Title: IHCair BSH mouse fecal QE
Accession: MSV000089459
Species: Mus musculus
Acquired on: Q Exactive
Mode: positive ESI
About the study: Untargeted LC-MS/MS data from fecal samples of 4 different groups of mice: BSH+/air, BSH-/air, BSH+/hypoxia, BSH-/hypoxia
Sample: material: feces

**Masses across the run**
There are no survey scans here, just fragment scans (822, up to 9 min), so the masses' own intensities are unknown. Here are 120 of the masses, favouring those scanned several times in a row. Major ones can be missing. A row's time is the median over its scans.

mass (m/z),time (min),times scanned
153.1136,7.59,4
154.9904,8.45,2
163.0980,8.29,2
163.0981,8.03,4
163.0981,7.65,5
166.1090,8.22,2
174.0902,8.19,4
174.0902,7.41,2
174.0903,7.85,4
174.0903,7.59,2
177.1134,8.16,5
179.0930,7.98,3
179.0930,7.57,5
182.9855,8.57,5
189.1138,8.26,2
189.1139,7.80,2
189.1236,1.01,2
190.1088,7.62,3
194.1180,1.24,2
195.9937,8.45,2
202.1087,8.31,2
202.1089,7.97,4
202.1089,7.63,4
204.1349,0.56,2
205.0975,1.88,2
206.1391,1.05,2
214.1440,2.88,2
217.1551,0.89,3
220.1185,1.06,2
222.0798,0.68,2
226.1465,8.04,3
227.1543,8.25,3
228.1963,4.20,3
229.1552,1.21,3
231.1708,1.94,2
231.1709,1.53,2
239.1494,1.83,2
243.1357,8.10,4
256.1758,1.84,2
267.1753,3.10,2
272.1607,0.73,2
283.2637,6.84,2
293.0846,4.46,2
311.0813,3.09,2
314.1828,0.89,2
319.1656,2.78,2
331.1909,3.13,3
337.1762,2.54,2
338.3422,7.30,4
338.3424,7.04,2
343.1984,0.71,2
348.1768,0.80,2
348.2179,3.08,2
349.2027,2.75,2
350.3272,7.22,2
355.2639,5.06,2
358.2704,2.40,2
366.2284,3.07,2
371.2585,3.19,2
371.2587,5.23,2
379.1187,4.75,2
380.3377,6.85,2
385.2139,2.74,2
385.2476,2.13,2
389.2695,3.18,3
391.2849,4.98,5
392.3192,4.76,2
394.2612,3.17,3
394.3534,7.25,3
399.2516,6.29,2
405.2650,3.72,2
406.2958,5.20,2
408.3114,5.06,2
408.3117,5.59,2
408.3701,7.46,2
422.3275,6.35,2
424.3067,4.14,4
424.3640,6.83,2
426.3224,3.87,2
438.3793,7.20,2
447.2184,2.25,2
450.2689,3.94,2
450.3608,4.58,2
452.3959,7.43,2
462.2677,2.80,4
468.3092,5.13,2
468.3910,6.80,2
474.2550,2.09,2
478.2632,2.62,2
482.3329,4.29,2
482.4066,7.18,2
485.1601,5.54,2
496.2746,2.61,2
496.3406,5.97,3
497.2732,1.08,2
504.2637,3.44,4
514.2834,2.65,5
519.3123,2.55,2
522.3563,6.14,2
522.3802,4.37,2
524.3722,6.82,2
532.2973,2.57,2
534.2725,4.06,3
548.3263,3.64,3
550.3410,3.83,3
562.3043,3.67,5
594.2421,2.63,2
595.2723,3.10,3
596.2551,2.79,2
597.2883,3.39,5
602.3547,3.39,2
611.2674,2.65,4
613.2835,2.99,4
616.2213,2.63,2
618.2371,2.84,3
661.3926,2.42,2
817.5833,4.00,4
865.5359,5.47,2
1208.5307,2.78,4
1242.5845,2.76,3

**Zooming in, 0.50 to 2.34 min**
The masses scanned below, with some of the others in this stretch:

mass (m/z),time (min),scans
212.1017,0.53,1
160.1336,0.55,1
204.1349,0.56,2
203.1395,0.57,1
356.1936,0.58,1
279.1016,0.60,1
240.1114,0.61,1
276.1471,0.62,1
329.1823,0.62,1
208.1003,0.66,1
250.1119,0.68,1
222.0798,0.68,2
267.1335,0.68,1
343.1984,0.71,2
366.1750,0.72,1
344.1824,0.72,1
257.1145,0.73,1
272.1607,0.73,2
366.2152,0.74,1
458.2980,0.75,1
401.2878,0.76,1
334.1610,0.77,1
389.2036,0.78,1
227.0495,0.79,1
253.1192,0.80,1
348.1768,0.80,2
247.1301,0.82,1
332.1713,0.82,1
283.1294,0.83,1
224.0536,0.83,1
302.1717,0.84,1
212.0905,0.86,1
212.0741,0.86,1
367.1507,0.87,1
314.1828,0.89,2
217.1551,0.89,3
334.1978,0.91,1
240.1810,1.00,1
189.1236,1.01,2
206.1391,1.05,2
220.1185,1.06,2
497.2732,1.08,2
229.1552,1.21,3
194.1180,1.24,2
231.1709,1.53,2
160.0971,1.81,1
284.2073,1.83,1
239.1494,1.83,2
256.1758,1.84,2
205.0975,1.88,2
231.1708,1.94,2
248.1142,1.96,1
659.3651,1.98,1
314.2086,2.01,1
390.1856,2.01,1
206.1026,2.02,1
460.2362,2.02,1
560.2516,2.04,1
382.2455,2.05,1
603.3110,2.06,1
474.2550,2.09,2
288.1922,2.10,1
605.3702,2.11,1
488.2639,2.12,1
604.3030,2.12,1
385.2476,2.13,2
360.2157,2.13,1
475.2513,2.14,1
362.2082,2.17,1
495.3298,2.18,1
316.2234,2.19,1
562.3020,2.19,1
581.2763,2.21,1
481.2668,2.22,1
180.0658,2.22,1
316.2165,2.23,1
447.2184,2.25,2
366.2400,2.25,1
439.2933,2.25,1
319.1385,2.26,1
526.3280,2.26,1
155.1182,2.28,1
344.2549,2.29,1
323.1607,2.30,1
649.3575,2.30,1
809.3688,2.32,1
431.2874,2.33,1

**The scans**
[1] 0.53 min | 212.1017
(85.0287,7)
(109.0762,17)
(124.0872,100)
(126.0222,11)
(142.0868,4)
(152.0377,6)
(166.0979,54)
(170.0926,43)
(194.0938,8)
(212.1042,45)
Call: Likely formula C9H13N3O3 ([M+H]+, ion C9H14N3O3+).
Peak assignments: 212.1042 precursor | 170.0926 C7H12N3O2+ | 166.0979 C8H12N3O+ | 142.0868 C7H12NO2+ | 124.0872 C6H10N3+ | 109.0762 C6H9N2+ | 85.0287 C4H5O2+
Chance of each structure for C9H13N3O3 [M+H]+: 0.34 N-Acetyl-1-methyl-histidine, CC(=O)NC(Cc1cn(C)cn1)C(=O)O | 0.04 N-Acetyl-3-methylhistidine, CC(=O)NC(Cc1cncn1C)C(=O)O | 0.62 other

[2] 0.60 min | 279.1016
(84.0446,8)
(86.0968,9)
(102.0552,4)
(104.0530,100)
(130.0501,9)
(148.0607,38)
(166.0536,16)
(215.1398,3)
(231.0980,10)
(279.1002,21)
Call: [M+H]+ of C10H18N2O5S; a weak lead is Met-Glu, CSCCC(N)C(=O)NC(CCC(=O)O)C(=O)O or something close to it.
Peak assignments: 279.1002 precursor | 231.0980 C9H15N2O5+ | 166.0536 C5H12NO3S+ | 148.0607 C5H10NO4+ | 130.0501 C5H8NO3+ | 104.0530 C4H10NS+ | 86.0968 C5H12N+ | 84.0446 C4H6NO+

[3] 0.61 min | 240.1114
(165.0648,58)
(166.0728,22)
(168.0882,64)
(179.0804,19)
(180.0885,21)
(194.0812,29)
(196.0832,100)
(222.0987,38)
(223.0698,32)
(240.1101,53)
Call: By mass alone: 166.0728 C6H8N5O+.

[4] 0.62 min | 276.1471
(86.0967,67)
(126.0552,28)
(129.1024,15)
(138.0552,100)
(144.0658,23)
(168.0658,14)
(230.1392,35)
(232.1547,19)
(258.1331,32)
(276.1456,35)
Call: By mass alone: 129.1024 C6H13N2O+, 126.0552 C6H8NO2+, 86.0967 C5H12N+. Possible markers: 86.0967 (leucine or isoleucine immonium).

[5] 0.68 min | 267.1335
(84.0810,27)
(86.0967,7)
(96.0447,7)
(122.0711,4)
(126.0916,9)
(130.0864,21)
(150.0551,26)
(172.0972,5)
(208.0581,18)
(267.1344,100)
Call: By mass alone: 172.0972 C8H14NO3+, 130.0864 C6H12NO2+, 126.0916 C7H12NO+, 122.0711 C6H8N3+, 96.0447 C5H6NO+, 86.0967 C5H12N+, 84.0810 C5H10N+. Possible markers: 86.0967 (leucine or isoleucine immonium), 84.0810 (lysine or pipecolate immonium). Formula candidates: C13H19N2O4+, score 0.26.

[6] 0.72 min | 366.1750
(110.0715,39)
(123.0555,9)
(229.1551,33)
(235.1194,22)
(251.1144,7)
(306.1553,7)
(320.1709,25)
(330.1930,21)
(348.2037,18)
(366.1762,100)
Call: By mass alone: 123.0555 C6H7N2O+, 110.0715 C5H8N3+. Possible markers: 110.0715 (histidine immonium).

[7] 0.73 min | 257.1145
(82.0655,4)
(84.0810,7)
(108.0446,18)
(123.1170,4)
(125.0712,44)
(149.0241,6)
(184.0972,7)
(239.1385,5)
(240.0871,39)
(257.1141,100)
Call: Tentatively 1-(beta-Ribofuranosyl)-1,4-dihydronicotinamide, NC(=O)C1=CN(C2OC(CO)C(O)C2O)C=CC1 (C11H16N2O5, [M+H]+).
Peak assignments: 257.1141 precursor | 240.0871 C11H14NO5+ | 184.0972 C9H14NO3+ | 149.0241 C8H5O3+ | 125.0712 C6H9N2O+ | 123.1170 C9H15+ | 108.0446 C6H6NO+ | 84.0810 C5H10N+ | 82.0655 C5H8N+
Chance of each structure for C11H16N2O5 [M+H]+: 0.56 1-(beta-Ribofuranosyl)-1,4-dihydronicotinamide, NC(=O)C1=CN(C2OC(CO)C(O)C2O)C=CC1 | 0.03 NC(=O)C1=CN(C2(O)COC(CO)C2O)C=CC1 | 0.41 other

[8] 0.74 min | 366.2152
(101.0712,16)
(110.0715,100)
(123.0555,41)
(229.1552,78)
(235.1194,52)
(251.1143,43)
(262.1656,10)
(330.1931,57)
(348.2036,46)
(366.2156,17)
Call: Likely formula C17H27N5O4 ([M+H]+, ion C17H28N5O4+).
Peak assignments: 366.2156 precursor | 348.2036 C17H26N5O3+ | 330.1931 C17H24N5O2+ | 251.1143 C11H15N4O3+ | 235.1194 C11H15N4O2+ | 229.1552 C11H21N2O3+ | 123.0555 C6H7N2O+ | 110.0715 C5H8N3+ | 101.0712 C4H9N2O+

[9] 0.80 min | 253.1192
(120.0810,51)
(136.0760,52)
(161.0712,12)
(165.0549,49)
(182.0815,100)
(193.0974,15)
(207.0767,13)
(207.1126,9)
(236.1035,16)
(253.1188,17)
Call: [M+H]+ of C12H16N2O4; a weak lead is H-Phe-Ser-OH, NC(Cc1ccccc1)C(=O)NC(CO)C(=O)O or something close to it.
Peak assignments: 253.1188 precursor | 207.1126 C11H15N2O2+ | 207.0767 C10H11N2O3+ | 193.0974 C10H13N2O2+ | 182.0815 C9H12NO3+ | 165.0549 C9H9O3+ | 161.0712 C9H9N2O+ | 136.0760 C8H10NO+ | 120.0810 C8H10N+
Chance of each structure for C12H16N2O4 [M+H]+: 0.40 H-Phe-Ser-OH, NC(Cc1ccccc1)C(=O)NC(CO)C(=O)O | 0.07 CC(N)C(=O)NC(Cc1ccc(O)cc1)C(=O)O | 0.53 other

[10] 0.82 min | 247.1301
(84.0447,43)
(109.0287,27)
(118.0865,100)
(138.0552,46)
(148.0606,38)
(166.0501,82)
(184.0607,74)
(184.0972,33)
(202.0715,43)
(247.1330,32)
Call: Ion formula probably C10H19N2O5+.
Peak assignments: 202.0715 C8H12NO5+ | 184.0972 C9H14NO3+ | 184.0607 C8H10NO4+ | 166.0501 C8H8NO3+ | 148.0606 C5H10NO4+ | 138.0552 C7H8NO2+ | 118.0865 C5H12NO2+ | 109.0287 C6H5O2+ | 84.0447 C4H6NO+
Chance of each structure for C10H18N2O5 [M+H]+: 0.38 gamma-glutamylvaline, CC(C)C(NC(=O)CCC(N)C(=O)O)C(=O)O | 0.06 2-amino-5-[[(1S)-1-carboxybutyl]amino]-5-oxopentanoic acid, CCCC(NC(=O)CCC(N)C(=O)O)C(=O)O | 0.56 other

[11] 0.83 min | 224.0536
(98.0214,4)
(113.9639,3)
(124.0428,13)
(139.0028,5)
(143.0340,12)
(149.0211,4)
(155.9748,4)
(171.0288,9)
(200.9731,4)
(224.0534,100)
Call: Likely formula C8H11NO5 ([M+Na]+, ion C8H11NNaO5+). Another ion of the same compound would help confirm this.
Peak assignments: 224.0534 precursor | 171.0288 C7H7O5+ | 149.0211 C6H6NaO3+ | 143.0340 C6H7O4+ | 98.0214 C2H5NNaO2+

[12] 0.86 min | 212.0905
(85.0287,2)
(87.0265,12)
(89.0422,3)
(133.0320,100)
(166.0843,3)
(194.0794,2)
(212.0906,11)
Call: Ion formula C8H15NNaO4+; adduct and structure open. Another ion of the same compound would help confirm this. Much of the strong signal is not assigned to this ion.

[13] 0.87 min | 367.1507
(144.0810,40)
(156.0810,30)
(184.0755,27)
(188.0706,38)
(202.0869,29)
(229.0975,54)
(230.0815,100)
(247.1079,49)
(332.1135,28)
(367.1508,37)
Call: Likely 1-beta-D-Glucopyranosyl-L-tryptophan, NC(Cc1cn(C2OC(CO)C(O)C(O)C2O)c2ccccc12)C(=O)O or a close isomer (C17H22N2O7, [M+H]+).
Peak assignments: 367.1508 precursor | 332.1135 C17H18NO6+ | 247.1079 C13H15N2O3+ | 230.0815 C13H12NO3+ | 229.0975 C13H13N2O2+ | 202.0869 C12H12NO2+ | 188.0706 C11H10NO2+ | 184.0755 C12H10NO+ | 156.0810 C11H10N+ | 144.0810 C10H10N+

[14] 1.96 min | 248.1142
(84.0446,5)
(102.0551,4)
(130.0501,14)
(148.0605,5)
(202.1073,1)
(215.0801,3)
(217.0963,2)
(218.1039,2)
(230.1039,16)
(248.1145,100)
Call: Likely formula C10H17NO6 ([M+H]+, ion C10H18NO6+).
Peak assignments: 248.1145 precursor | 215.0801 C9H13NO5+• | 202.1073 C9H16NO4+ | 148.0605 C5H10NO4+ | 130.0501 C5H8NO3+ | 102.0551 C4H8NO2+ | 84.0446 C4H6NO+

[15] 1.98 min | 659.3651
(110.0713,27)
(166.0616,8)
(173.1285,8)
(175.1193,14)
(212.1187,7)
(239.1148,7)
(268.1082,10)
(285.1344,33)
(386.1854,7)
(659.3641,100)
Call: By mass alone: 173.1285 C8H17N2O2+, 110.0713 C5H8N3+. Possible markers: 110.0713 (histidine immonium).

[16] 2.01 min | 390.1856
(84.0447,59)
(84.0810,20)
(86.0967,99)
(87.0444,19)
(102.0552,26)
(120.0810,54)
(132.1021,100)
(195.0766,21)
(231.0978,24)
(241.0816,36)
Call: [M+H]+ of C16H27N3O8; a weak lead is Glu-Glu-Ile, CCC(C)C(NC(=O)C(CCC(=O)O)NC(=O)C(N)CCC(=O)O)C(=O)O or something close to it.
Peak assignments: 241.0816 C10H13N2O5+ | 231.0978 C9H15N2O5+ | 195.0766 C9H11N2O3+ | 132.1021 C6H14NO2+ | 120.0810 C8H10N+ | 102.0552 C4H8NO2+ | 87.0444 C4H7O2+ | 86.0967 C5H12N+ | 84.0810 C5H10N+ | 84.0447 C4H6NO+
Chance of each structure for C16H27N3O8 [M+H]+: 0.11 Glu-Glu-Ile, CCC(C)C(NC(=O)C(CCC(=O)O)NC(=O)C(N)CCC(=O)O)C(=O)O | 0.08 Glu-Glu-Leu, CC(C)CC(NC(=O)C(CCC(=O)O)NC(=O)C(N)CCC(=O)O)C(=O)O | 0.81 other

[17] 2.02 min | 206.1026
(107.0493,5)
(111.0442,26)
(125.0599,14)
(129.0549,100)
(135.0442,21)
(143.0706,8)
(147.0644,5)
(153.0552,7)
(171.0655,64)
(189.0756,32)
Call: Likely formula C8H12O5 ([M+NH4]+, ion C8H16NO5+).
Peak assignments: 189.0756 C8H13O5+ | 171.0655 C8H11O4+ | 153.0552 C8H9O3+ | 143.0706 C7H11O3+ | 135.0442 C8H7O2+ | 129.0549 C6H9O3+ | 125.0599 C7H9O2+ | 111.0442 C6H7O2+ | 107.0493 C7H7O+
Chance of each structure for C8H12O5 [M+NH4]+: 0.21 2-[(2S,5R)-5-(carboxymethyl)oxolan-2-yl]acetic acid, O=C(O)CC1CCC(CC(=O)O)O1 | 0.04 Isosorbide-2-acetate, CC(=O)OC1COC2C(O)COC12 | 0.75 other

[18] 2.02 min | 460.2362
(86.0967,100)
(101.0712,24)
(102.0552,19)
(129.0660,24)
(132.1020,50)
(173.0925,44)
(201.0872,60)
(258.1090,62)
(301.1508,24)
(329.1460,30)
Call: By mass alone: 173.0925 C7H13N2O3+, 132.1020 C6H14NO2+, 129.0660 C5H9N2O2+, 102.0552 C4H8NO2+, 101.0712 C4H9N2O+, 86.0967 C5H12N+. Possible markers: 86.0967 (leucine or isoleucine immonium).

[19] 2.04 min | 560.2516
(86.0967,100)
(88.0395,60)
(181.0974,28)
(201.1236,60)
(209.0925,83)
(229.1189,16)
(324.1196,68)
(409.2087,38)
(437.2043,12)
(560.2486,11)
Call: By mass alone: 88.0395 C3H6NO2+, 86.0967 C5H12N+. Possible markers: 86.0967 (leucine or isoleucine immonium).

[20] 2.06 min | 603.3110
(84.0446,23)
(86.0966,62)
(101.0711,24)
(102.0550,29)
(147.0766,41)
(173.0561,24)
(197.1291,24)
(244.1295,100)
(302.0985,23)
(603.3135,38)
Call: By mass alone: 173.0561 C6H9N2O4+, 147.0766 C5H11N2O3+, 102.0550 C4H8NO2+, 101.0711 C4H9N2O+, 86.0966 C5H12N+, 84.0446 C4H6NO+. Possible markers: 86.0966 (leucine or isoleucine immonium), 84.0446 (glutamate or glutamine fragment). Formula candidates: C24H43N8O10+, score 0.15.

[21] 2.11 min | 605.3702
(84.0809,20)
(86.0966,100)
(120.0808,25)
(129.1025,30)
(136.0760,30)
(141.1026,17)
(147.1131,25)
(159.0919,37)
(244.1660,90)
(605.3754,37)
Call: By mass alone: 159.0919 C10H11N2+, 147.1131 C6H15N2O2+, 141.1026 C7H13N2O+, 136.0760 C8H10NO+, 129.1025 C6H13N2O+, 120.0808 C8H10N+, 86.0966 C5H12N+, 84.0809 C5H10N+. Possible markers: 159.0919 (tryptophan immonium), 136.0760 (tyrosine immonium), 120.0808 (phenylalanine immonium).

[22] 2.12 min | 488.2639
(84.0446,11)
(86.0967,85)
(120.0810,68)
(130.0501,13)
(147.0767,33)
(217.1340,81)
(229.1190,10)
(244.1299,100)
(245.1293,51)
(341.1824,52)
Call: By mass alone: 147.0767 C5H11N2O3+, 130.0501 C5H8NO3+, 120.0810 C8H10N+, 86.0967 C5H12N+, 84.0446 C4H6NO+. Possible markers: 120.0810 (phenylalanine immonium), 86.0967 (leucine or isoleucine immonium).

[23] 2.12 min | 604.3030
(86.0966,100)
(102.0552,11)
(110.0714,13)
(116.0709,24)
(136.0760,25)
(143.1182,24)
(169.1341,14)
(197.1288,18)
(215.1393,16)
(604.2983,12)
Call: By mass alone: 169.1341 C9H17N2O+, 143.1182 C7H15N2O+, 136.0760 C8H10NO+, 116.0709 C5H10NO2+, 110.0714 C5H8N3+, 102.0552 C4H8NO2+, 86.0966 C5H12N+. Possible markers: 136.0760 (tyrosine immonium), 86.0966 (leucine or isoleucine immonium). Formula candidates: C34H42N3O7+, score 0.17.

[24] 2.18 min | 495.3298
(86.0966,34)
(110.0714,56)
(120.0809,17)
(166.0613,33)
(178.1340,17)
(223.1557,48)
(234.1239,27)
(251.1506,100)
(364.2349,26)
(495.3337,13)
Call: Likely formula C24H42N6O5 ([M+H]+, ion C24H43N6O5+).
Peak assignments: 495.3337 precursor | 364.2349 C18H30N5O3+ | 251.1506 C12H19N4O2+ | 234.1239 C12H16N3O2+ | 223.1557 C11H19N4O+ | 178.1340 C10H16N3+ | 166.0613 C7H8N3O2+ | 120.0809 C8H10N+ | 110.0714 C5H8N3+ | 86.0966 C5H12N+

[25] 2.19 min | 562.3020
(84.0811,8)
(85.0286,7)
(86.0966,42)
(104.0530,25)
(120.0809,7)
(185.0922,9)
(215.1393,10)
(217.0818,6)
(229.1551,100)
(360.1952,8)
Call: By mass alone: 120.0809 C8H10N+, 86.0966 C5H12N+, 85.0286 C4H5O2+, 84.0811 C5H10N+. Possible markers: 86.0966 (leucine or isoleucine immonium).

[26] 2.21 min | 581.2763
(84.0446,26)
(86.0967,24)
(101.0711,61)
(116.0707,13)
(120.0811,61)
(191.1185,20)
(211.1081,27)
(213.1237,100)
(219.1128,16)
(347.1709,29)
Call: By mass alone: 120.0811 C8H10N+, 116.0707 C5H10NO2+, 101.0711 C4H9N2O+, 86.0967 C5H12N+, 84.0446 C4H6NO+. Possible markers: 120.0811 (phenylalanine immonium), 86.0967 (leucine or isoleucine immonium), 84.0446 (glutamate or glutamine fragment). Formula candidates: C26H41N6O7S+, score 0.19.

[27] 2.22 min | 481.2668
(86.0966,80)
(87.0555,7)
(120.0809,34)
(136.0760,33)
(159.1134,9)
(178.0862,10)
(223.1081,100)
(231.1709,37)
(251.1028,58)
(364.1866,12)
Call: By mass alone: 159.1134 C7H15N2O2+, 136.0760 C8H10NO+, 120.0809 C8H10N+, 87.0555 C3H7N2O+, 86.0966 C5H12N+. Possible markers: 136.0760 (tyrosine immonium), 120.0809 (phenylalanine immonium), 86.0966 (leucine or isoleucine immonium). Formula candidates: C23H37N4O7+, score 0.28.

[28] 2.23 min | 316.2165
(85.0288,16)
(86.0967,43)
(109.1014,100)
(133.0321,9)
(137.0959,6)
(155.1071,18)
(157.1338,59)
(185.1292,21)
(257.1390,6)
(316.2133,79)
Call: By mass alone: 157.1338 C8H17N2O+, 109.1014 C8H13+, 86.0967 C5H12N+, 85.0288 C4H5O2+. Possible markers: 86.0967 (leucine or isoleucine immonium).

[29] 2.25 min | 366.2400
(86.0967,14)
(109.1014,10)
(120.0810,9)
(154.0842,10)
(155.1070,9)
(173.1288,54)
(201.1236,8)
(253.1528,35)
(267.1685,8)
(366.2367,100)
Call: By mass alone: 173.1288 C8H17N2O2+, 155.1070 C9H15O2+, 120.0810 C8H10N+, 109.1014 C8H13+, 86.0967 C5H12N+. Possible markers: 120.0810 (phenylalanine immonium), 86.0967 (leucine or isoleucine immonium).

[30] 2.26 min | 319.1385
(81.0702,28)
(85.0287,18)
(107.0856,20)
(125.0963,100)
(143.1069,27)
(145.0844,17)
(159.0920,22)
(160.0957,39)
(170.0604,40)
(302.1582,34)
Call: Precursor loses C6H8O6 to 143.1069. By mass alone: 159.0920 C10H11N2+, 143.1069 C8H15O2+, 125.0963 C8H13O+, 107.0856 C8H11+, 85.0287 C4H5O2+, 81.0702 C6H9+. Possible markers: 159.0920 (tryptophan immonium).

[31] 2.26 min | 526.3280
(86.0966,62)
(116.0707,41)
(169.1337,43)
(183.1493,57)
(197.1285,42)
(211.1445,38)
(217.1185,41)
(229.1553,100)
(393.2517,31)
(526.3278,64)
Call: By mass alone: 169.1337 C9H17N2O+, 116.0707 C5H10NO2+, 86.0966 C5H12N+. Possible markers: 86.0966 (leucine or isoleucine immonium). Formula candidates: C30H44N3O5+, score 0.21.

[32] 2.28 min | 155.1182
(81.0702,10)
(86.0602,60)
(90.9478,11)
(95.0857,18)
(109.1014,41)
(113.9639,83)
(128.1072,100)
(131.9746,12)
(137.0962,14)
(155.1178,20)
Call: Likely formula C8H14N2O ([M+H]+, ion C8H15N2O+).
Peak assignments: 155.1178 precursor | 128.1072 C7H14NO+ | 95.0857 C7H11+ | 86.0602 C4H8NO+ | 81.0702 C6H9+
Chance of each structure for C8H14N2O [M+H]+: 0.14 4-propan-2-ylmorpholine-3-carbonitrile, CC(C)N1CCOCC1C#N | 0.03 2-methyl-2-morpholin-4-ylpropanenitrile, CC(C)(C#N)N1CCOCC1 | 0.83 other

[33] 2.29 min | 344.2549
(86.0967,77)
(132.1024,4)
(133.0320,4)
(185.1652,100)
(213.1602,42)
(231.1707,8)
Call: [M+H]+ of C17H33N3O4; a weak lead is Val-Leu-Ile, CCC(C)C(NC(=O)C(CC(C)C)NC(=O)C(N)C(C)C)C(=O)O or something close to it.
Peak assignments: 231.1707 C11H23N2O3+ | 213.1602 C11H21N2O2+ | 185.1652 C10H21N2O+ | 86.0967 C5H12N+

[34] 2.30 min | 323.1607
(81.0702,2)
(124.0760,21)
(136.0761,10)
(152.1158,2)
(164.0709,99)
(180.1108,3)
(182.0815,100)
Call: Ion formula probably C16H23N2O5+.
Peak assignments: 182.0815 C9H12NO3+ | 164.0709 C9H10NO2+ | 136.0761 C8H10NO+ | 124.0760 C7H10NO+

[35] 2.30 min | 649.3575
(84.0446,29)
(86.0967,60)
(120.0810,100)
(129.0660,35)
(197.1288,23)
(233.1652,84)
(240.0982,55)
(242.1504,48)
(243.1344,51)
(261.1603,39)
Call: Ion formula probably C31H49N6O9+. The call may need more than this one scan.
Peak assignments: 261.1603 C15H21N2O2+ | 243.1344 C11H19N2O4+ | 242.1504 C11H20N3O3+ | 240.0982 C10H14N3O4+ | 233.1652 C14H21N2O+ | 197.1288 C10H17N2O2+ | 129.0660 C5H9N2O2+ | 120.0810 C8H10N+ | 86.0967 C5H12N+ | 84.0446 C4H6NO+

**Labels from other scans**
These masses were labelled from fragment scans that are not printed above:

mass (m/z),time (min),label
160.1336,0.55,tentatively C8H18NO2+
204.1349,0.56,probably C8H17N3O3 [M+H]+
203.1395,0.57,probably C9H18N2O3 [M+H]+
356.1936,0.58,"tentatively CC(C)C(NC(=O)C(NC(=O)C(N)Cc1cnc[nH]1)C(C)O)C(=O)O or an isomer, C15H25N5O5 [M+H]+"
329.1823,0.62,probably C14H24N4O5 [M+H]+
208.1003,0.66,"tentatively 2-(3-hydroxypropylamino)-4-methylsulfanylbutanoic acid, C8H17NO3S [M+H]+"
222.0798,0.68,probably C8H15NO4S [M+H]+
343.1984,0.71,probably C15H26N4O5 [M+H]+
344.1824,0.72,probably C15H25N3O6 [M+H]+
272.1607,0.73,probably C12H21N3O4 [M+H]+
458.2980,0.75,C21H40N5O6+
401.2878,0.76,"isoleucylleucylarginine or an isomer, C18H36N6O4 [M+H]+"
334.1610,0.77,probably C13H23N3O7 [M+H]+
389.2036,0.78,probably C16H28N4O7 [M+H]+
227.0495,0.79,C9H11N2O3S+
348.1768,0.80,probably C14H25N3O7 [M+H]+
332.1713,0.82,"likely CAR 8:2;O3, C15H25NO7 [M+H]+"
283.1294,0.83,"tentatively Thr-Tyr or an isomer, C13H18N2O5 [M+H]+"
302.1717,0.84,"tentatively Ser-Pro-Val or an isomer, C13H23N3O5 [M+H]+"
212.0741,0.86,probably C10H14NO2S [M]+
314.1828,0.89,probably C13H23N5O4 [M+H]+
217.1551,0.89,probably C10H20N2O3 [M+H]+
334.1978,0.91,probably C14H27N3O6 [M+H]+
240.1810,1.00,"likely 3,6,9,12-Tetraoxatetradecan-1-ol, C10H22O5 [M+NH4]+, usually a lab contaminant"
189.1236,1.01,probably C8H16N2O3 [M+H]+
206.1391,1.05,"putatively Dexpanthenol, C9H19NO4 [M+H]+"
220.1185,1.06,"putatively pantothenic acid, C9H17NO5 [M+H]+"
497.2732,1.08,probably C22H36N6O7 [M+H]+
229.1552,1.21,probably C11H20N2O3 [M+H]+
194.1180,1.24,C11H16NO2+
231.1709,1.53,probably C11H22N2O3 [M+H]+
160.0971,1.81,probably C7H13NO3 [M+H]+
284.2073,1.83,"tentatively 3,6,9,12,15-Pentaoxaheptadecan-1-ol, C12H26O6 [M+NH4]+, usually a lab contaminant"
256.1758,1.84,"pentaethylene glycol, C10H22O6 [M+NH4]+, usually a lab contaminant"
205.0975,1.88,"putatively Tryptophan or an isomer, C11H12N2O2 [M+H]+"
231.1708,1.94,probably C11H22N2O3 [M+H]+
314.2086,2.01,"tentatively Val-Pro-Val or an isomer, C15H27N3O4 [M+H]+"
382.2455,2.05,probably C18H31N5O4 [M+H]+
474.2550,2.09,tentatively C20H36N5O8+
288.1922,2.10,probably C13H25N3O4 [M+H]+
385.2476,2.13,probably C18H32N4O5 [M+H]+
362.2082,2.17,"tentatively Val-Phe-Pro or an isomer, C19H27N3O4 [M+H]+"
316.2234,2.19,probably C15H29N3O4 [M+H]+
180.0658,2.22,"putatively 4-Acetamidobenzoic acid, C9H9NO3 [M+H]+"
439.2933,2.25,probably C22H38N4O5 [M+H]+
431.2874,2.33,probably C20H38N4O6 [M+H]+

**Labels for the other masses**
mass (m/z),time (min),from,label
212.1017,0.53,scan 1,probably C9H13N3O3 [M+H]+
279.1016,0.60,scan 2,"tentatively Met-Glu or an isomer, C10H18N2O5S [M+H]+"
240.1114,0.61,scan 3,not assigned
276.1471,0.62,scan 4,not assigned
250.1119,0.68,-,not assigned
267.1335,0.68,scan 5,not assigned
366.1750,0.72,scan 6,not assigned
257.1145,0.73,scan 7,"tentatively 1-(beta-Ribofuranosyl)-1,4-dihydronicotinamide, C11H16N2O5 [M+H]+"
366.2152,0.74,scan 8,probably C17H27N5O4 [M+H]+
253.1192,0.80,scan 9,"tentatively H-Phe-Ser-OH or an isomer, C12H16N2O4 [M+H]+"
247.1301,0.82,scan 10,tentatively C10H19N2O5+
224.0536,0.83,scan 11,probably C8H11NO5 [M+Na]+
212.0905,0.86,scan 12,probably C8H15NNaO4+ (the spectrum may be mixed)
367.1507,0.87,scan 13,"likely 1-beta-D-Glucopyranosyl-L-tryptophan or an isomer, C17H22N2O7 [M+H]+"
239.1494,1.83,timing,"probably [M+H]+ of the molecule that gives 256.1758 (pentaethylene glycol), usually a lab contaminant"
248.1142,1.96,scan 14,probably C10H17NO6 [M+H]+
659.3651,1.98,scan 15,not assigned
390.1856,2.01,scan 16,"tentatively Glu-Glu-Ile or an isomer, C16H27N3O8 [M+H]+"
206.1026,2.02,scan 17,probably C8H12O5 [M+NH4]+
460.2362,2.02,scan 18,not assigned
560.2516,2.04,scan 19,not assigned
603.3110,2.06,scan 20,not assigned
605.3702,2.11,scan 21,not assigned
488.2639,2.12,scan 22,not assigned
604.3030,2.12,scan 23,not assigned
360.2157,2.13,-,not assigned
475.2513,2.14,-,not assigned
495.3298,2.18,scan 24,probably C24H42N6O5 [M+H]+
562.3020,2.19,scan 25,not assigned
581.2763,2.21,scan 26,not assigned
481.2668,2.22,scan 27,not assigned
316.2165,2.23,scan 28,not assigned
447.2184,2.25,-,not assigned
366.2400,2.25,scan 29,not assigned
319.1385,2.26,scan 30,not assigned
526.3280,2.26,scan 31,not assigned
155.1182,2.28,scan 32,probably C8H14N2O [M+H]+
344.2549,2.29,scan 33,"tentatively Val-Leu-Ile or an isomer, C17H33N3O4 [M+H]+"
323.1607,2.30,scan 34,tentatively C16H23N2O5+
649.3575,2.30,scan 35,tentatively C31H49N6O9+
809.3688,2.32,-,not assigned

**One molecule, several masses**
- At 1.84 min, 2 masses probably come from one molecule, pentaethylene glycol (C10H22O6), usually a lab contaminant: 256.1758 [M+NH4]+ and 239.1494 [M+H]+.